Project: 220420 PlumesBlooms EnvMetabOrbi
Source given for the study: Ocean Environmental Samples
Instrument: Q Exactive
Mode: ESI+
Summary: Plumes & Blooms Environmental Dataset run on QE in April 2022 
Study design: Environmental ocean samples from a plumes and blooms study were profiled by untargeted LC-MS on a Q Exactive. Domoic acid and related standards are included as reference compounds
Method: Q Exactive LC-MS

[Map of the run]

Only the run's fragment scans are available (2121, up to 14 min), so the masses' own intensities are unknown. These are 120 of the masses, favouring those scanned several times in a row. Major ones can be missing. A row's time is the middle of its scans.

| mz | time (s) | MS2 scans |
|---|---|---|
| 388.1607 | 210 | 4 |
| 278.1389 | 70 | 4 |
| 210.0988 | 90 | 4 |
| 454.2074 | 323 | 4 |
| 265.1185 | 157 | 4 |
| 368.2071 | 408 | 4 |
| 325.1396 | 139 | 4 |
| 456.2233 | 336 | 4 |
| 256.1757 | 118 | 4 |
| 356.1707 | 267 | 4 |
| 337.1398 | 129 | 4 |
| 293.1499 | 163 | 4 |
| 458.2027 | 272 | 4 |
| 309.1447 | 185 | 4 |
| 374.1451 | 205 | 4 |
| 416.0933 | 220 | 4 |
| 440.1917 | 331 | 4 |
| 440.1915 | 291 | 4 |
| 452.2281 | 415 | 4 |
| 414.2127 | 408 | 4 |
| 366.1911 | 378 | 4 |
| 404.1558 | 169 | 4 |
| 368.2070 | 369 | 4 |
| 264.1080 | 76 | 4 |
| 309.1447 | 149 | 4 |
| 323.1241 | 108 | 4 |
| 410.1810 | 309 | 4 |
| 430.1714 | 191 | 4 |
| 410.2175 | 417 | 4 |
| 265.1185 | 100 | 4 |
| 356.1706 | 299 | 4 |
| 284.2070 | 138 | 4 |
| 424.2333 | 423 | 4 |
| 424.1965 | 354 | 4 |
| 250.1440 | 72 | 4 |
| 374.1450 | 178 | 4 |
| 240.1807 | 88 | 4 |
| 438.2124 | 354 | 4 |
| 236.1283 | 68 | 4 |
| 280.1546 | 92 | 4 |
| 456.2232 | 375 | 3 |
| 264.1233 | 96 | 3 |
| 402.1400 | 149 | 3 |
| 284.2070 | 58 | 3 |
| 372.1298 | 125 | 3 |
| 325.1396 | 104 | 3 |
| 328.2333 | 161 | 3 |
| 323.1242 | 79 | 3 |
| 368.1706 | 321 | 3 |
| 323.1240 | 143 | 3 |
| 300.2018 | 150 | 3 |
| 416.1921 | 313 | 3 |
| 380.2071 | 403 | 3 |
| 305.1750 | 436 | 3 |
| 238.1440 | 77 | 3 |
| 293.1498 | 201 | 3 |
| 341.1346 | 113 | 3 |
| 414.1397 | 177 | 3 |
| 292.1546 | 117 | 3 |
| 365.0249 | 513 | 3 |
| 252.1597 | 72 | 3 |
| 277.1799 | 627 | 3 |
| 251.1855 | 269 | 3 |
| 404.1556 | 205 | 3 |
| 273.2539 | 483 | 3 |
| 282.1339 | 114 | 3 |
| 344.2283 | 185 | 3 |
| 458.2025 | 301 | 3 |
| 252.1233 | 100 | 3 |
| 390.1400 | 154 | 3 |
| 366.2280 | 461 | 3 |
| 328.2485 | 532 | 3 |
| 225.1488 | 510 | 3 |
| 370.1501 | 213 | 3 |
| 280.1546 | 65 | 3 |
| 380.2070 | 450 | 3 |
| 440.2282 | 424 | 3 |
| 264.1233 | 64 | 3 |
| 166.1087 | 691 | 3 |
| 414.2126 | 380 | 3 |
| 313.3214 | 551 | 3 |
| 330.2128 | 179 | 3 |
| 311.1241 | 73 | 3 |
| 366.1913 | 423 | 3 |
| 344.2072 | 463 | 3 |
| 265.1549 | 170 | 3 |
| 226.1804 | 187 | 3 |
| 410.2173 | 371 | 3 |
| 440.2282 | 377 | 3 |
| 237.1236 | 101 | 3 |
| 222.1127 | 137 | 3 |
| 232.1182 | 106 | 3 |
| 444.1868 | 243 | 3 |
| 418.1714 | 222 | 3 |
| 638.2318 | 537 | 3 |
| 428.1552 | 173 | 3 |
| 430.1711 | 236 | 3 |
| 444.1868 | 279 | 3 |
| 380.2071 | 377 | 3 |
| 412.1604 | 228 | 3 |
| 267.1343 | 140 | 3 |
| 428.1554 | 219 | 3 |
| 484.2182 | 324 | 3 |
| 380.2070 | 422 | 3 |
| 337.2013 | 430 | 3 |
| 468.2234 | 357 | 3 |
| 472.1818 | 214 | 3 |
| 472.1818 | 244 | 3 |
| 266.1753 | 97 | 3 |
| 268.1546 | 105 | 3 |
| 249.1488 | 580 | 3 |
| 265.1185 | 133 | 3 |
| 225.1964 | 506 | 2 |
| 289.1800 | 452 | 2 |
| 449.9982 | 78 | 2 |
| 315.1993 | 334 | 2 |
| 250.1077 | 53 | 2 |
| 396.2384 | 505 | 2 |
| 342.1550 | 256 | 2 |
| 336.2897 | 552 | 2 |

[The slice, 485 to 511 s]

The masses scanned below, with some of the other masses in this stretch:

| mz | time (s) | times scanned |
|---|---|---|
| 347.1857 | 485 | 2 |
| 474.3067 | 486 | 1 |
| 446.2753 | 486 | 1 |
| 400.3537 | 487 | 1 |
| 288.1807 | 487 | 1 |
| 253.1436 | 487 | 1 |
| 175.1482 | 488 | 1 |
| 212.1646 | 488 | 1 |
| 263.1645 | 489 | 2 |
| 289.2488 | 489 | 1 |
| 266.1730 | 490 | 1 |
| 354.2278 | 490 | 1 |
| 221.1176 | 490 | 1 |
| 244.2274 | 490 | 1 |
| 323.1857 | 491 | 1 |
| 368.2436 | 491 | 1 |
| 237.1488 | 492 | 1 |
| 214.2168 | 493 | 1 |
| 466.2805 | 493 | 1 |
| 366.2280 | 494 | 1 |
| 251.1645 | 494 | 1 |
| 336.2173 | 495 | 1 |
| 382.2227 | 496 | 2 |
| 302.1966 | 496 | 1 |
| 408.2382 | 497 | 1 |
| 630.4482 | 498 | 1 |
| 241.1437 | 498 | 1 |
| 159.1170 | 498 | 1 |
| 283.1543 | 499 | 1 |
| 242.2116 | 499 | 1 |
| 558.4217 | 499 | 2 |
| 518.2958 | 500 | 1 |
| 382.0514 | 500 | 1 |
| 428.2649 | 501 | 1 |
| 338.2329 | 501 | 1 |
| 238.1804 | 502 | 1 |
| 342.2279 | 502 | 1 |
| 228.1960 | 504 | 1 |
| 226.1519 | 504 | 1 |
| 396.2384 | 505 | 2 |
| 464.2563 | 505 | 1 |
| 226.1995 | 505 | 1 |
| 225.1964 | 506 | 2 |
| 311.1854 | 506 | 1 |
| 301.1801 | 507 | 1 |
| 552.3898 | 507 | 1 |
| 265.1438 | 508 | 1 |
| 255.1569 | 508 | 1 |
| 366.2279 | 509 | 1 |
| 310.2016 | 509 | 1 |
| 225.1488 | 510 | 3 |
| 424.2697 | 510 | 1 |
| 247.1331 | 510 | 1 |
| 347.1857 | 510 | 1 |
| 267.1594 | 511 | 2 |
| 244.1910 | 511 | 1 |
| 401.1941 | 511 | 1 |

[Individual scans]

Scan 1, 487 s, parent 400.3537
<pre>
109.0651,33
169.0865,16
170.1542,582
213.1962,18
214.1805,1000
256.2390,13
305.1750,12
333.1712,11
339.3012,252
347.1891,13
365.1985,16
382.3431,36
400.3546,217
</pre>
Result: C22H46N3O3+; most likely C22H45N3O3 as [M+H]+. No structure assigned. (p = 0.96). Likely class: Fatty Acyls.
Candidates for C22H45N3O3 [M+H]+, with the chance of each:
CCCCCCCC(=O)NCCN(CCO)CCNC(=O)CCCCCCC (0.21)
CCCCCCCC(=O)NCCNCCN(CCO)C(=O)CCCCCCC (in silico) (0.03)
something else (0.76)
Peak formulas, by exact mass:
170.1542 C10H20NO+
214.1805 C12H24NO2+
339.3012 C20H39N2O2+ (C2H7NO lost)
400.3546 C22H46N3O3+ (precursor)

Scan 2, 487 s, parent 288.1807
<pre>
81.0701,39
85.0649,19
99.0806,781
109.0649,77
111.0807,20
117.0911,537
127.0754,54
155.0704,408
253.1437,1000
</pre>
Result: C14H26NO5+; most likely C14H22O5 as [M+NH4]+. No structure assigned. (p = 0.99).
Peak formulas, by exact mass:
99.0806 C6H11O+
109.0649 C7H9O+
117.0911 C6H13O2+
127.0754 C7H11O2+
155.0704 C8H11O3+
253.1437 C14H21O4+ (H2O + NH3 lost)

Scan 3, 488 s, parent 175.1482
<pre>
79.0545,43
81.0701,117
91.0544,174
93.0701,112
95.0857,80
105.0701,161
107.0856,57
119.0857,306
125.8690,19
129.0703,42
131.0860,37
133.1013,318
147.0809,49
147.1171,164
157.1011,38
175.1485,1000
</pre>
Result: Composition C13H19+; not identified further. (p = 1.00).
Peak formulas, by exact mass:
79.0545 C6H7+ (C7H12 lost)
81.0701 C6H9+ (C7H10 lost)
91.0544 C7H7+ (C6H12 lost)
93.0701 C7H9+ (C6H10 lost)
95.0857 C7H11+ (C6H8 lost)
105.0701 C8H9+ (C5H10 lost)
107.0856 C8H11+ (C5H8 lost)
119.0857 C9H11+ (C4H8 lost)
131.0860 C10H11+ (C3H8 lost)
133.1013 C10H13+ (C3H6 lost)
147.1171 C11H15+ (C2H4 lost)
175.1485 C13H19+ (precursor)

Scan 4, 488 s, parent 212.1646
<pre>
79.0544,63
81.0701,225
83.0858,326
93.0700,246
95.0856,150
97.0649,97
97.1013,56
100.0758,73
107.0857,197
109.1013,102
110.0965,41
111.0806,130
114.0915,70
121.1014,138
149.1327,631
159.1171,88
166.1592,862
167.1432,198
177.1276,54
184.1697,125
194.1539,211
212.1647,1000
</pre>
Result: Composition C12H22NO2+; not identified further. (p = 1.00).
Peak formulas, by exact mass:
79.0544 C6H7+
81.0701 C6H9+
83.0858 C6H11+
93.0700 C7H9+
95.0856 C7H11+
97.0649 C6H9O+
97.1013 C7H13+
100.0758 C5H10NO+
107.0857 C8H11+
109.1013 C8H13+
110.0965 C7H12N+
111.0806 C7H11O+
114.0915 C6H12NO+ (C6H10O lost)
121.1014 C9H13+ (C3H9NO2 lost)
149.1327 C11H17+ (CH5NO2 lost)
159.1171 C12H15+ (2 H2O + NH3 lost)
166.1592 C11H20N+ (CH2O2 lost)
167.1432 C11H19O+ (CH3NO lost)
177.1276 C12H17O+ (H2O + NH3 lost)
184.1697 C11H22NO+ (CO lost)
194.1539 C12H20NO+ (H2O lost)
212.1647 C12H22NO2+ (precursor)

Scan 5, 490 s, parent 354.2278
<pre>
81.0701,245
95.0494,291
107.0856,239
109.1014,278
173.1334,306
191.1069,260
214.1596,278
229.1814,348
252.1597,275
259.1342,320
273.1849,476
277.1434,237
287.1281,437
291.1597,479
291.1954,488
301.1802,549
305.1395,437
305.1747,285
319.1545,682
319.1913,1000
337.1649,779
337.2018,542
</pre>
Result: Composition C19H32NO5+; not identified further. (p = 1.00).
Peak formulas, by exact mass:
81.0701 C6H9+
95.0494 C6H7O+
107.0856 C8H11+
109.1014 C8H13+
173.1334 C13H17+
191.1069 C12H15O2+
252.1597 C14H22NO3+
259.1342 C16H19O3+
273.1849 C18H25O2+
277.1434 C16H21O4+
291.1597 C17H23O4+
291.1954 C18H27O3+ (CH5NO2 lost)
301.1802 C19H25O3+ (2 H2O + NH3 lost)
305.1747 C18H25O4+
319.1913 C19H27O4+ (H2O + NH3 lost)
337.2018 C19H29O5+ (NH3 lost)

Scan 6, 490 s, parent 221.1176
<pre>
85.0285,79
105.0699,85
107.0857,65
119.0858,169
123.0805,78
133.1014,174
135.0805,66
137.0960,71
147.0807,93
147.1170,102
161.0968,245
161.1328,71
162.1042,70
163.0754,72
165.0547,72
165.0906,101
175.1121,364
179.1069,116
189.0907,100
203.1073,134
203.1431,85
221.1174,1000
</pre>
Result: Composition C13H17O3+; not identified further. (p = 1.00).
Peak formulas, by exact mass:
85.0285 C4H5O2+
105.0699 C8H9+
107.0857 C8H11+
119.0858 C9H11+
123.0805 C8H11O+ (C5H6O2 lost)
133.1014 C10H13+ (C3H4O3 lost)
135.0805 C9H11O+ (C4H6O2 lost)
137.0960 C9H13O+ (C4H4O2 lost)
147.0807 C10H11O+ (C3H6O2 lost)
147.1170 C11H15+ (C2H2O3 lost)
161.0968 C11H13O+ (C2H4O2 lost)
162.1042 C11H14O+•
163.0754 C10H11O2+ (C3H6O lost)
165.0547 C9H9O3+ (C4H8 lost)
165.0906 C10H13O2+ (C3H4O lost)
175.1121 C12H15O+ (CH2O2 lost)
179.1069 C11H15O2+ (C2H2O lost)
189.0907 C12H13O2+ (CH4O lost)
203.1073 C13H15O2+ (H2O lost)
221.1174 C13H17O3+ (precursor)

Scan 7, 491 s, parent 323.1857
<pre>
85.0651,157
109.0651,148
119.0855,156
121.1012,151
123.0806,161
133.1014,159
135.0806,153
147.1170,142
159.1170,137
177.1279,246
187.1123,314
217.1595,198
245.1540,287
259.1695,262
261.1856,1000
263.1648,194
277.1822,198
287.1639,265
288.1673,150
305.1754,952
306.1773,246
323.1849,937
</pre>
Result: Composition C18H27O5+; not identified further. (p = 1.00).
Peak formulas, by exact mass:
85.0651 C5H9O+
109.0651 C7H9O+
119.0855 C9H11+
121.1012 C9H13+
123.0806 C8H11O+
133.1014 C10H13+
135.0806 C9H11O+
147.1170 C11H15+
159.1170 C12H15+
177.1279 C12H17O+
187.1123 C13H15O+
217.1595 C15H21O+
245.1540 C16H21O2+ (C2H6O3 lost)
259.1695 C17H23O2+ (CH2O2 + H2O lost)
261.1856 C17H25O2+ (CH2O3 lost)
263.1648 C16H23O3+ (C2H4O2 lost)
287.1639 C18H23O3+ (2 H2O lost)
305.1754 C18H25O4+ (H2O lost)
323.1849 C18H27O5+ (precursor)

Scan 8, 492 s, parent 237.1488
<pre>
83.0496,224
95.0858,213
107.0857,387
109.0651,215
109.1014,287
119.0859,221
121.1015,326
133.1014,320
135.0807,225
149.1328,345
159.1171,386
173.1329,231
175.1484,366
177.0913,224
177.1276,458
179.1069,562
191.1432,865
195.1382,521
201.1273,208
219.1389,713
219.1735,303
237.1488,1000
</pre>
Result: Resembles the [M+H]+ spectrum of Terrecyclic Acid (C=C1C(=O)CC2C3CCC(C(=O)O)C12CC3(C)C, m/z 249.1485); the precursor differs by -C. That gives C14H20O3 ([M+H]+). The scaffold is a hypothesis.
Peak formulas, by exact mass:
95.0858 C7H11+
107.0857 C8H11+
109.0651 C7H9O+
109.1014 C8H13+
119.0859 C9H11+
121.1015 C9H13+
133.1014 C10H13+
135.0807 C9H11O+
149.1328 C11H17+ (C3H4O3 lost)
159.1171 C12H15+ (C2H6O3 lost)
173.1329 C13H17+ (CH2O2 + H2O lost)
175.1484 C13H19+ (CH2O3 lost)
177.0913 C11H13O2+ (C3H8O lost)
177.1276 C12H17O+ (C2H4O2 lost)
191.1432 C13H19O+ (CH2O2 lost)
195.1382 C12H19O2+ (C2H2O lost)
201.1273 C14H17O+ (2 H2O lost)
219.1389 C14H19O2+ (H2O lost)
237.1488 C14H21O3+ (precursor)

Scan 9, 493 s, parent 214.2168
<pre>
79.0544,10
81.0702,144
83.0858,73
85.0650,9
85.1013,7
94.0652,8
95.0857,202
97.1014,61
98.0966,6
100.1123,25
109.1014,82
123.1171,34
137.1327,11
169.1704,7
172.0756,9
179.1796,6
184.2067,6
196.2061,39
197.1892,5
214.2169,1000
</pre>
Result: C13H28NO+; most likely C13H27NO as [M+H]+. No structure assigned. (p = 0.98).
Candidates for C13H27NO [M+H]+, with the chance of each:
2-aminotridec-4-en-1-ol, CCCCCCCCC=CCC(N)CO (0.23)
13-aminotridecan-2-one, CC(=O)CCCCCCCCCCCN (0.13)
11-(oxiran-2-yl)undecan-1-amine, NCCCCCCCCCCCC1CO1 (0.08)
something else (0.56)
Peak formulas, by exact mass:
79.0544 C6H7+
81.0702 C6H9+
83.0858 C6H11+
85.0650 C5H9O+
95.0857 C7H11+
97.1014 C7H13+
100.1123 C6H14N+
109.1014 C8H13+
137.1327 C10H17+
196.2061 C13H26N+ (H2O lost)
214.2169 C13H28NO+ (precursor)

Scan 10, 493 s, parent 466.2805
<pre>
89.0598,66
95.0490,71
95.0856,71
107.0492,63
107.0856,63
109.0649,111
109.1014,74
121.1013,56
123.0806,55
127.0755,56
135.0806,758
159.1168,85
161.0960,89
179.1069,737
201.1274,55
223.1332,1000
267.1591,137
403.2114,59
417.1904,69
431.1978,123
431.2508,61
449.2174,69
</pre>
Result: C25H40NO7+; most likely C25H36O7 as [M+NH4]+. No structure assigned. (p = 0.92). Likely class: Benzene and substituted derivatives.
Candidates for C25H36O7 [M+NH4]+, with the chance of each:
CC(C)(c1ccc(OCCOCCO)cc1)c1ccc(OCCOCCOCCO)cc1 (in silico) (0.21)
something else (0.79)
Peak formulas, by exact mass:
95.0490 C6H7O+
95.0856 C7H11+
107.0492 C7H7O+
107.0856 C8H11+
109.0649 C7H9O+
109.1014 C8H13+
121.1013 C9H13+
123.0806 C8H11O+
127.0755 C7H11O2+
135.0806 C9H11O+
159.1168 C12H15+
161.0960 C11H13O+
179.1069 C11H15O2+
201.1274 C14H17O+
223.1332 C13H19O3+
267.1591 C15H23O4+
403.2114 C23H31O6+

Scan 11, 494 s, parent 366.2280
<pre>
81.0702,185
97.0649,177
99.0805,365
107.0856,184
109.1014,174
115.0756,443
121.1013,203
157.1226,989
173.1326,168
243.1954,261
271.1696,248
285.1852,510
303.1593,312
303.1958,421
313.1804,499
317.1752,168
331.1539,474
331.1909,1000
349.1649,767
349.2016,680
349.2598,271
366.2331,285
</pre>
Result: C20H32NO5+; most likely C20H28O5 as [M+NH4]+. No structure assigned. (p = 0.95).
Peak formulas, by exact mass:
81.0702 C6H9+
97.0649 C6H9O+
99.0805 C6H11O+
107.0856 C8H11+
109.1014 C8H13+
115.0756 C6H11O2+
121.1013 C9H13+
157.1226 C9H17O2+
173.1326 C13H17+
243.1954 C14H27O3+
271.1696 C18H23O2+
285.1852 C19H25O2+
303.1593 C18H23O4+
303.1958 C19H27O3+ (CH5NO2 lost)
313.1804 C20H25O3+ (2 H2O + NH3 lost)
317.1752 C19H25O4+
331.1909 C20H27O4+ (H2O + NH3 lost)
349.2016 C20H29O5+ (NH3 lost)

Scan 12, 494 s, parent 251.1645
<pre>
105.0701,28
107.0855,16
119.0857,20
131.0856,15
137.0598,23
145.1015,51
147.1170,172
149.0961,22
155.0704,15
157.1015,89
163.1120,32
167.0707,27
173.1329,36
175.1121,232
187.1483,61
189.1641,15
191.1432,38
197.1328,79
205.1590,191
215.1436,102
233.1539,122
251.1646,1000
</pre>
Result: C15H23O3+; most likely C15H22O3 as [M+H]+. No structure assigned. (p = 0.93).
Peak formulas, by exact mass:
105.0701 C8H9+
107.0855 C8H11+
119.0857 C9H11+
131.0856 C10H11+
137.0598 C8H9O2+
145.1015 C11H13+
147.1170 C11H15+
149.0961 C10H13O+
155.0704 C8H11O3+ (C7H12 lost)
157.1015 C12H13+
163.1120 C11H15O+ (C4H8O2 lost)
167.0707 C9H11O3+ (C6H12 lost)
173.1329 C13H17+ (C2H6O3 lost)
175.1121 C12H15O+ (C3H8O2 lost)
187.1483 C14H19+ (CH2O2 + H2O lost)
189.1641 C14H21+ (CH2O3 lost)
191.1432 C13H19O+ (C2H4O2 lost)
197.1328 C15H17+ (3 H2O lost)
205.1590 C14H21O+ (CH2O2 lost)
215.1436 C15H19O+ (2 H2O lost)
233.1539 C15H21O2+ (H2O lost)
251.1646 C15H23O3+ (precursor)

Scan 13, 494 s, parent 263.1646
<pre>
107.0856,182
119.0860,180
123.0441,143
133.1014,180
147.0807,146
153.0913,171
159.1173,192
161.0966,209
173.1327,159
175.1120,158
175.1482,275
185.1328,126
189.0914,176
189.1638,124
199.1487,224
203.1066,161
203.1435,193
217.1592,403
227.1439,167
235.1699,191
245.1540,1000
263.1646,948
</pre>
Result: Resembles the [M+H]+ spectrum of parthenolide (C=C1C(=O)OC2C1CCC(C)=CCCC1(C)OC21, m/z 249.1485); the precursor differs by +CH2. Formula C16H22O3, [M+H]+. Suggests one more CH2 (methylated form or homolog). The scaffold is a hypothesis.
Peak formulas, by exact mass:
107.0856 C8H11+
119.0860 C9H11+
133.1014 C10H13+
147.0807 C10H11O+
159.1173 C12H15+
161.0966 C11H13O+
173.1327 C13H17+ (C3H6O3 lost)
175.1120 C12H15O+ (C4H8O2 lost)
175.1482 C13H19+ (C3H4O3 lost)
185.1328 C14H17+ (C2H6O3 lost)
189.0914 C12H13O2+ (C4H10O lost)
189.1638 C14H21+ (C2H2O3 lost)
199.1487 C15H19+ (CH2O2 + H2O lost)
203.1066 C13H15O2+ (C3H8O lost)
203.1435 C14H19O+ (C2H4O2 lost)
217.1592 C15H21O+ (CH2O2 lost)
227.1439 C16H19O+ (2 H2O lost)
245.1540 C16H21O2+ (H2O lost)
263.1646 C16H23O3+ (precursor)

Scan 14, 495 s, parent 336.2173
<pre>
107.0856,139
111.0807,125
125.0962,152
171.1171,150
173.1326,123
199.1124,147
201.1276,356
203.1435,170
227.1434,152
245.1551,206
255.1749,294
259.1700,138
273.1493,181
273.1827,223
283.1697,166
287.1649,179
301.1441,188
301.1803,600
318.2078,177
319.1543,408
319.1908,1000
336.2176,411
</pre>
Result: C19H30NO4+; most likely C19H26O4 as [M+NH4]+. No structure assigned. (p = 0.96).
Peak formulas, by exact mass:
107.0856 C8H11+
111.0807 C7H11O+
125.0962 C8H13O+
171.1171 C13H15+
173.1326 C13H17+
201.1276 C14H17O+
203.1435 C14H19O+
227.1434 C16H19O+
255.1749 C18H23O+
259.1700 C17H23O2+ (C2H7NO2 lost)
273.1493 C17H21O3+
283.1697 C19H23O2+ (2 H2O + NH3 lost)
287.1649 C18H23O3+
301.1803 C19H25O3+ (H2O + NH3 lost)
318.2078 C19H28NO3+ (H2O lost)
319.1908 C19H27O4+ (NH3 lost)
336.2176 C19H30NO4+ (precursor)

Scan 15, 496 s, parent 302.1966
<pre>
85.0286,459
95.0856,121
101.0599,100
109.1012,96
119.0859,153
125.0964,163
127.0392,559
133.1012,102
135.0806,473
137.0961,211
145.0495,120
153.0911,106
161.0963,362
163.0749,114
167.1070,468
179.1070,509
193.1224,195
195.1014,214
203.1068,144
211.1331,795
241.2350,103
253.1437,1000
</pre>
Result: C15H28NO5+; most likely C15H24O5 as [M+NH4]+. No structure assigned. (p = 0.98).
Peak formulas, by exact mass:
85.0286 C4H5O2+
95.0856 C7H11+
101.0599 C5H9O2+
109.1012 C8H13+
119.0859 C9H11+
125.0964 C8H13O+
127.0392 C6H7O3+
133.1012 C10H13+
135.0806 C9H11O+
137.0961 C9H13O+
145.0495 C6H9O4+
153.0911 C9H13O2+
161.0963 C11H13O+
163.0749 C10H11O2+
167.1070 C10H15O2+
193.1224 C12H17O2+
203.1068 C13H15O2+
211.1331 C12H19O3+ (C3H9NO2 lost)
253.1437 C14H21O4+

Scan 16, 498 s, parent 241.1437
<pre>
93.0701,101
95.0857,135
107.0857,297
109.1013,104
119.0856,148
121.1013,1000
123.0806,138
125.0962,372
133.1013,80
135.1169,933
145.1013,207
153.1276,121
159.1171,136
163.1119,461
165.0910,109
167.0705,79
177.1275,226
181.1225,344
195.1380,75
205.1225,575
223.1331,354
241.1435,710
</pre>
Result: C13H21O4+; most likely C13H20O4 as [M+H]+. No structure assigned. (p = 0.96).
Peak formulas, by exact mass:
93.0701 C7H9+
95.0857 C7H11+
107.0857 C8H11+
109.1013 C8H13+
119.0856 C9H11+
121.1013 C9H13+
123.0806 C8H11O+
125.0962 C8H13O+
133.1013 C10H13+
135.1169 C10H15+
145.1013 C11H13+
153.1276 C10H17O+ (C3H4O3 lost)
159.1171 C12H15+
163.1119 C11H15O+ (C2H6O3 lost)
165.0910 C10H13O2+ (C3H8O2 lost)
167.0705 C9H11O3+ (C4H10O lost)
177.1275 C12H17O+ (CH2O2 + H2O lost)
181.1225 C11H17O2+ (C2H4O2 lost)
195.1380 C12H19O2+ (CH2O2 lost)
205.1225 C13H17O2+ (2 H2O lost)
223.1331 C13H19O3+ (H2O lost)
241.1435 C13H21O4+ (precursor)

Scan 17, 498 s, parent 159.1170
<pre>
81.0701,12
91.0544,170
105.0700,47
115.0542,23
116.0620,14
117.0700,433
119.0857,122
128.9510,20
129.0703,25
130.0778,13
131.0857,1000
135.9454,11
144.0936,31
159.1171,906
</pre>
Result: Composition C12H15+; not identified further. (p = 0.99).
Peak formulas, by exact mass:
91.0544 C7H7+ (C5H8 lost)
105.0700 C8H9+ (C4H6 lost)
117.0700 C9H9+ (C3H6 lost)
119.0857 C9H11+ (C3H4 lost)
131.0857 C10H11+ (C2H4 lost)
159.1171 C12H15+ (precursor)

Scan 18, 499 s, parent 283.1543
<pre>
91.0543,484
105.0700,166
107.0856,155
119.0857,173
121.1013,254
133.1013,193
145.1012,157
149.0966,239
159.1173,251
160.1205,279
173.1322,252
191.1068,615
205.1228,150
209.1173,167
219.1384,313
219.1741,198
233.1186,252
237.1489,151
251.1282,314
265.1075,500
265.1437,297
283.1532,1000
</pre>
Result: C15H23O5+; most likely C15H22O5 as [M+H]+. No structure assigned. (p = 0.92).
Peak formulas, by exact mass:
91.0543 C7H7+
105.0700 C8H9+
107.0856 C8H11+
119.0857 C9H11+
121.1013 C9H13+
133.1013 C10H13+
145.1012 C11H13+
149.0966 C10H13O+
159.1173 C12H15+
173.1322 C13H17+
191.1068 C12H15O2+ (C3H8O3 lost)
205.1228 C13H17O2+ (C2H6O3 lost)
209.1173 C12H17O3+ (C3H6O2 lost)
219.1384 C14H19O2+ (CH2O2 + H2O lost)
237.1489 C14H21O3+ (CH2O2 lost)
251.1282 C14H19O4+ (CH4O lost)
265.1437 C15H21O4+ (H2O lost)
283.1532 C15H23O5+ (precursor)

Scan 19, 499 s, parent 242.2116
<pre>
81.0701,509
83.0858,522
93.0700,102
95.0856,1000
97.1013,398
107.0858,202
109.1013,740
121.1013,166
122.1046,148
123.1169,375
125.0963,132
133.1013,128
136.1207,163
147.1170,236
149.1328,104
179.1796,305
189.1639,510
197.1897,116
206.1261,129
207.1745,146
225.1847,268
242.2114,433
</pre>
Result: Composition C14H28NO2+; not identified further. (p = 1.00).
Peak formulas, by exact mass:
81.0701 C6H9+
83.0858 C6H11+
93.0700 C7H9+
95.0856 C7H11+
97.1013 C7H13+
107.0858 C8H11+
109.1013 C8H13+
121.1013 C9H13+
123.1169 C9H15+
125.0963 C8H13O+
133.1013 C10H13+
147.1170 C11H15+
149.1328 C11H17+
179.1796 C13H23+ (CH5NO2 lost)
189.1639 C14H21+ (2 H2O + NH3 lost)
197.1897 C13H25O+ (CH3NO lost)
207.1745 C14H23O+ (H2O + NH3 lost)
225.1847 C14H25O2+ (NH3 lost)
242.2114 C14H28NO2+ (precursor)

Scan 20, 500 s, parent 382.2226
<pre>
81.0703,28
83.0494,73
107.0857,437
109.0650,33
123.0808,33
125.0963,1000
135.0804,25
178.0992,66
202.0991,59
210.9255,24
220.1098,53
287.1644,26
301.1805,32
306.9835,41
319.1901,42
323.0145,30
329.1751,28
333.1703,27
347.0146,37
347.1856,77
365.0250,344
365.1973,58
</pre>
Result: C20H32NO6+; most likely C20H28O6 as [M+NH4]+. No structure assigned. (p = 0.99).
Peak formulas, by exact mass:
83.0494 C5H7O+
107.0857 C8H11+
125.0963 C8H13O+
319.1901 C19H27O4+ (CH5NO2 lost)
347.1856 C20H27O5+ (H2O + NH3 lost)
365.1973 C20H29O6+ (NH3 lost)

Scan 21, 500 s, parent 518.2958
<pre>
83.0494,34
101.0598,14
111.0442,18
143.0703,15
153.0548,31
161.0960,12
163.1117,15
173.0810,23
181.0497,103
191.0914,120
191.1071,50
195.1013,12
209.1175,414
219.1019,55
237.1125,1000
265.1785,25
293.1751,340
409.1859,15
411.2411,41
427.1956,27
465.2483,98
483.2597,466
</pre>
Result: C25H44NO10+; most likely C25H40O10 as [M+NH4]+. No structure assigned. (p = 0.90).
Peak formulas, by exact mass:
181.0497 C9H9O4+
191.0914 C8H15O5+
191.1071 C12H15O2+
209.1175 C12H17O3+
219.1019 C13H15O3+
237.1125 C13H17O4+
293.1751 C17H25O4+
465.2483 C25H37O8+ (2 H2O + NH3 lost)
483.2597 C25H39O9+ (H2O + NH3 lost)

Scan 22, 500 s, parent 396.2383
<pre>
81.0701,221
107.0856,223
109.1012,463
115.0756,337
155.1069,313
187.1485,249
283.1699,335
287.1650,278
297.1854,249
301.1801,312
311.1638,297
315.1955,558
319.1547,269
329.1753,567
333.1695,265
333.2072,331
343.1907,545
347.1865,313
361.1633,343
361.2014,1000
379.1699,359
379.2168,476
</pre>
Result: C21H34NO6+; most likely C21H30O6 as [M+NH4]+. No structure assigned. (p = 0.94).
Peak formulas, by exact mass:
81.0701 C6H9+
107.0856 C8H11+
109.1012 C8H13+
115.0756 C6H11O2+
155.1069 C9H15O2+
187.1485 C14H19+
283.1699 C19H23O2+
287.1650 C18H23O3+
297.1854 C20H25O2+
301.1801 C19H25O3+
311.1638 C20H23O3+
315.1955 C20H27O3+
319.1547 C18H23O5+
329.1753 C20H25O4+
333.1695 C19H25O5+
333.2072 C20H29O4+ (CH5NO2 lost)
343.1907 C21H27O4+ (2 H2O + NH3 lost)
347.1865 C20H27O5+
361.2014 C21H29O5+ (H2O + NH3 lost)

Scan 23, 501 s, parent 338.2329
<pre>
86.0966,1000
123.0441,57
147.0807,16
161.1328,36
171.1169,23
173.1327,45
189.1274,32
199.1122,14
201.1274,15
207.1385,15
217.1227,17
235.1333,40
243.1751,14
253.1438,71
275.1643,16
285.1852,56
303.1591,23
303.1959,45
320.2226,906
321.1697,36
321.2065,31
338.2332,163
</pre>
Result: C19H32NO4+; most likely C19H31NO4 as [M+H]+. No structure assigned. (p = 0.83).
Peak formulas, by exact mass:
86.0966 C5H12N+
123.0441 C7H7O2+
173.1327 C13H17+
235.1333 C14H19O3+
253.1438 C14H21O4+ (C5H11N lost)
285.1852 C19H25O2+ (2 H2O + NH3 lost)
303.1959 C19H27O3+ (H2O + NH3 lost)
320.2226 C19H30NO3+ (H2O lost)
338.2332 C19H32NO4+ (precursor)

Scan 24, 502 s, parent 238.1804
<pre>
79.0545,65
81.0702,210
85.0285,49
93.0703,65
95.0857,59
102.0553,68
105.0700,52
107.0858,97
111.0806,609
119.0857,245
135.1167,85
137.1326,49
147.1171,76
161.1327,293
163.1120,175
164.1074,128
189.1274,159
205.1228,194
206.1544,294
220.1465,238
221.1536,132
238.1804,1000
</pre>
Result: Composition C14H24NO2+; not identified further. (p = 0.95).
Peak formulas, by exact mass:
79.0545 C6H7+
81.0702 C6H9+
85.0285 C4H5O2+
93.0703 C7H9+
95.0857 C7H11+
102.0553 C4H8NO2+
105.0700 C8H9+
107.0858 C8H11+
111.0806 C7H11O+
119.0857 C9H11+
135.1167 C10H15+
137.1326 C10H17+
147.1171 C11H15+ (C3H9NO2 lost)
161.1327 C12H17+ (C2H7NO2 lost)
163.1120 C11H15O+ (C3H9NO lost)
164.1074 C10H14NO+ (C4H10O lost)
189.1274 C13H17O+
206.1544 C13H20NO+ (CH4O lost)
220.1465 C14H20O2+•
221.1536 C14H21O2+ (NH3 lost)
238.1804 C14H24NO2+ (precursor)

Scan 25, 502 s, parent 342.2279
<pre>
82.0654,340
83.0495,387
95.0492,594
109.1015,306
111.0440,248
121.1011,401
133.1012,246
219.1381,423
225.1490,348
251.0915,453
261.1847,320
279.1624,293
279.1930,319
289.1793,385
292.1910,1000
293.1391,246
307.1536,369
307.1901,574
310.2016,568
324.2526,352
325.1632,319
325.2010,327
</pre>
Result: Ion formula probably C18H32NO5+. (p = 0.81).
Peak formulas, by exact mass:
82.0654 C5H8N+
83.0495 C5H7O+
95.0492 C6H7O+
109.1015 C8H13+
111.0440 C6H7O2+
121.1011 C9H13+
133.1012 C10H13+
225.1490 C13H21O3+
261.1847 C17H25O2+
289.1793 C18H25O3+ (2 H2O + NH3 lost)
292.1910 C17H26NO3+
307.1901 C18H27O4+ (H2O + NH3 lost)
310.2016 C17H28NO4+ (CH4O lost)
325.2010 C18H29O5+ (NH3 lost)

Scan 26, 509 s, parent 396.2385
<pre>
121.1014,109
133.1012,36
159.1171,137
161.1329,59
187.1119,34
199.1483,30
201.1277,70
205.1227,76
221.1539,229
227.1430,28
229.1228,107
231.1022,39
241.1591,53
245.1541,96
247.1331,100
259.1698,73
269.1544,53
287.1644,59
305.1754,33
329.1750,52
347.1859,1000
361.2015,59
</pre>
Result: C21H34NO6+; most likely C21H30O6 as [M+NH4]+. No structure assigned. (p = 0.99).
Peak formulas, by exact mass:
121.1014 C9H13+
159.1171 C12H15+
161.1329 C12H17+
201.1277 C14H17O+
205.1227 C13H17O2+
221.1539 C14H21O2+
245.1541 C16H21O2+
247.1331 C15H19O3+
259.1698 C17H23O2+
269.1544 C18H21O2+
287.1644 C18H23O3+
329.1750 C20H25O4+
347.1859 C20H27O5+
361.2015 C21H29O5+ (H2O + NH3 lost)

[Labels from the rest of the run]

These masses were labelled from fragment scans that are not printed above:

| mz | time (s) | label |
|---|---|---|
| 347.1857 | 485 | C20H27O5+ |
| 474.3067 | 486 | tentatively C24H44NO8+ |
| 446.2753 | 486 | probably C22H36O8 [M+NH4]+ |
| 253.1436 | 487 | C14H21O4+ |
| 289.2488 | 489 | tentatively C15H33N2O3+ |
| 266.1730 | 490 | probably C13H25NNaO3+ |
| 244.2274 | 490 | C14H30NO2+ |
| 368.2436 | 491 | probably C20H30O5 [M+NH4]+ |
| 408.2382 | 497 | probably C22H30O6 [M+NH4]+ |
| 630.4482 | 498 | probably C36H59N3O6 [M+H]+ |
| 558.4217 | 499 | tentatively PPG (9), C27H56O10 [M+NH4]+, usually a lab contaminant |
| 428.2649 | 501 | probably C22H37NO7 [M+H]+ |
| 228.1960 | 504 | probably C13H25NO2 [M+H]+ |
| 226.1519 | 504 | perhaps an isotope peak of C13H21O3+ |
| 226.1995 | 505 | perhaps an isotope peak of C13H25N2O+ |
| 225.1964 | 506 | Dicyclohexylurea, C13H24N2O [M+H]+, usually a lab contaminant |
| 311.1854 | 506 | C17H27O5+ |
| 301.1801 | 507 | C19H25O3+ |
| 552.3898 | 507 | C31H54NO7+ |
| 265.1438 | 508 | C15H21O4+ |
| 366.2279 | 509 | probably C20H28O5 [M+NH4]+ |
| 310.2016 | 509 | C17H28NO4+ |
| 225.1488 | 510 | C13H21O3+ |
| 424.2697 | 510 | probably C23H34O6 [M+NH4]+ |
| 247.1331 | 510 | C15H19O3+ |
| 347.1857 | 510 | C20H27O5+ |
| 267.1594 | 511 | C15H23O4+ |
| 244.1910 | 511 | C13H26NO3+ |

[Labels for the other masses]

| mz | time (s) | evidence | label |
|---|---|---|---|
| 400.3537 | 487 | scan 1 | probably C22H45N3O3 [M+H]+ |
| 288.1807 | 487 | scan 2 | probably C14H22O5 [M+NH4]+ |
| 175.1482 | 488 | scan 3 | C13H19+ |
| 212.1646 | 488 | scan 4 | C12H22NO2+ |
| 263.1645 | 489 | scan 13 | probably C16H22O3 [M+H]+ |
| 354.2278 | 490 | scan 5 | C19H32NO5+ |
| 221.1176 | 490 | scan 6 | C13H17O3+ |
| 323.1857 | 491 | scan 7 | C18H27O5+ |
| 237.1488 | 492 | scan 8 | probably C14H20O3 [M+H]+ |
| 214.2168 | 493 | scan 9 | probably C13H27NO [M+H]+ |
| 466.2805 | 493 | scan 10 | probably C25H36O7 [M+NH4]+ |
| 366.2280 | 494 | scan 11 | probably C20H28O5 [M+NH4]+ |
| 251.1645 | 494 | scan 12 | probably C15H22O3 [M+H]+ |
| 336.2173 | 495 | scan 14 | probably C19H26O4 [M+NH4]+ |
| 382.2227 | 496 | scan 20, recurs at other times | probably C20H28O6 [M+NH4]+ (perhaps background, or a peak's tail) |
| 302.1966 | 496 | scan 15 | probably C15H24O5 [M+NH4]+ |
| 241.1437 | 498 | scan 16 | probably C13H20O4 [M+H]+ |
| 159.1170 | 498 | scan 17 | C12H15+ |
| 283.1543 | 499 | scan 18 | probably C15H22O5 [M+H]+ |
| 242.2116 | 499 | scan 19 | C14H28NO2+ |
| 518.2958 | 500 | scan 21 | probably C25H40O10 [M+NH4]+ |
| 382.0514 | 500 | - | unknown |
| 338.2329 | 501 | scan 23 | probably C19H31NO4 [M+H]+ |
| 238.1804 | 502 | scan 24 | C14H24NO2+ |
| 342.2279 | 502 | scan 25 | tentatively C18H32NO5+, in a PEG-type series, so probably a contaminant |
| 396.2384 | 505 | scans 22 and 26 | probably C21H30O6 [M+NH4]+ |
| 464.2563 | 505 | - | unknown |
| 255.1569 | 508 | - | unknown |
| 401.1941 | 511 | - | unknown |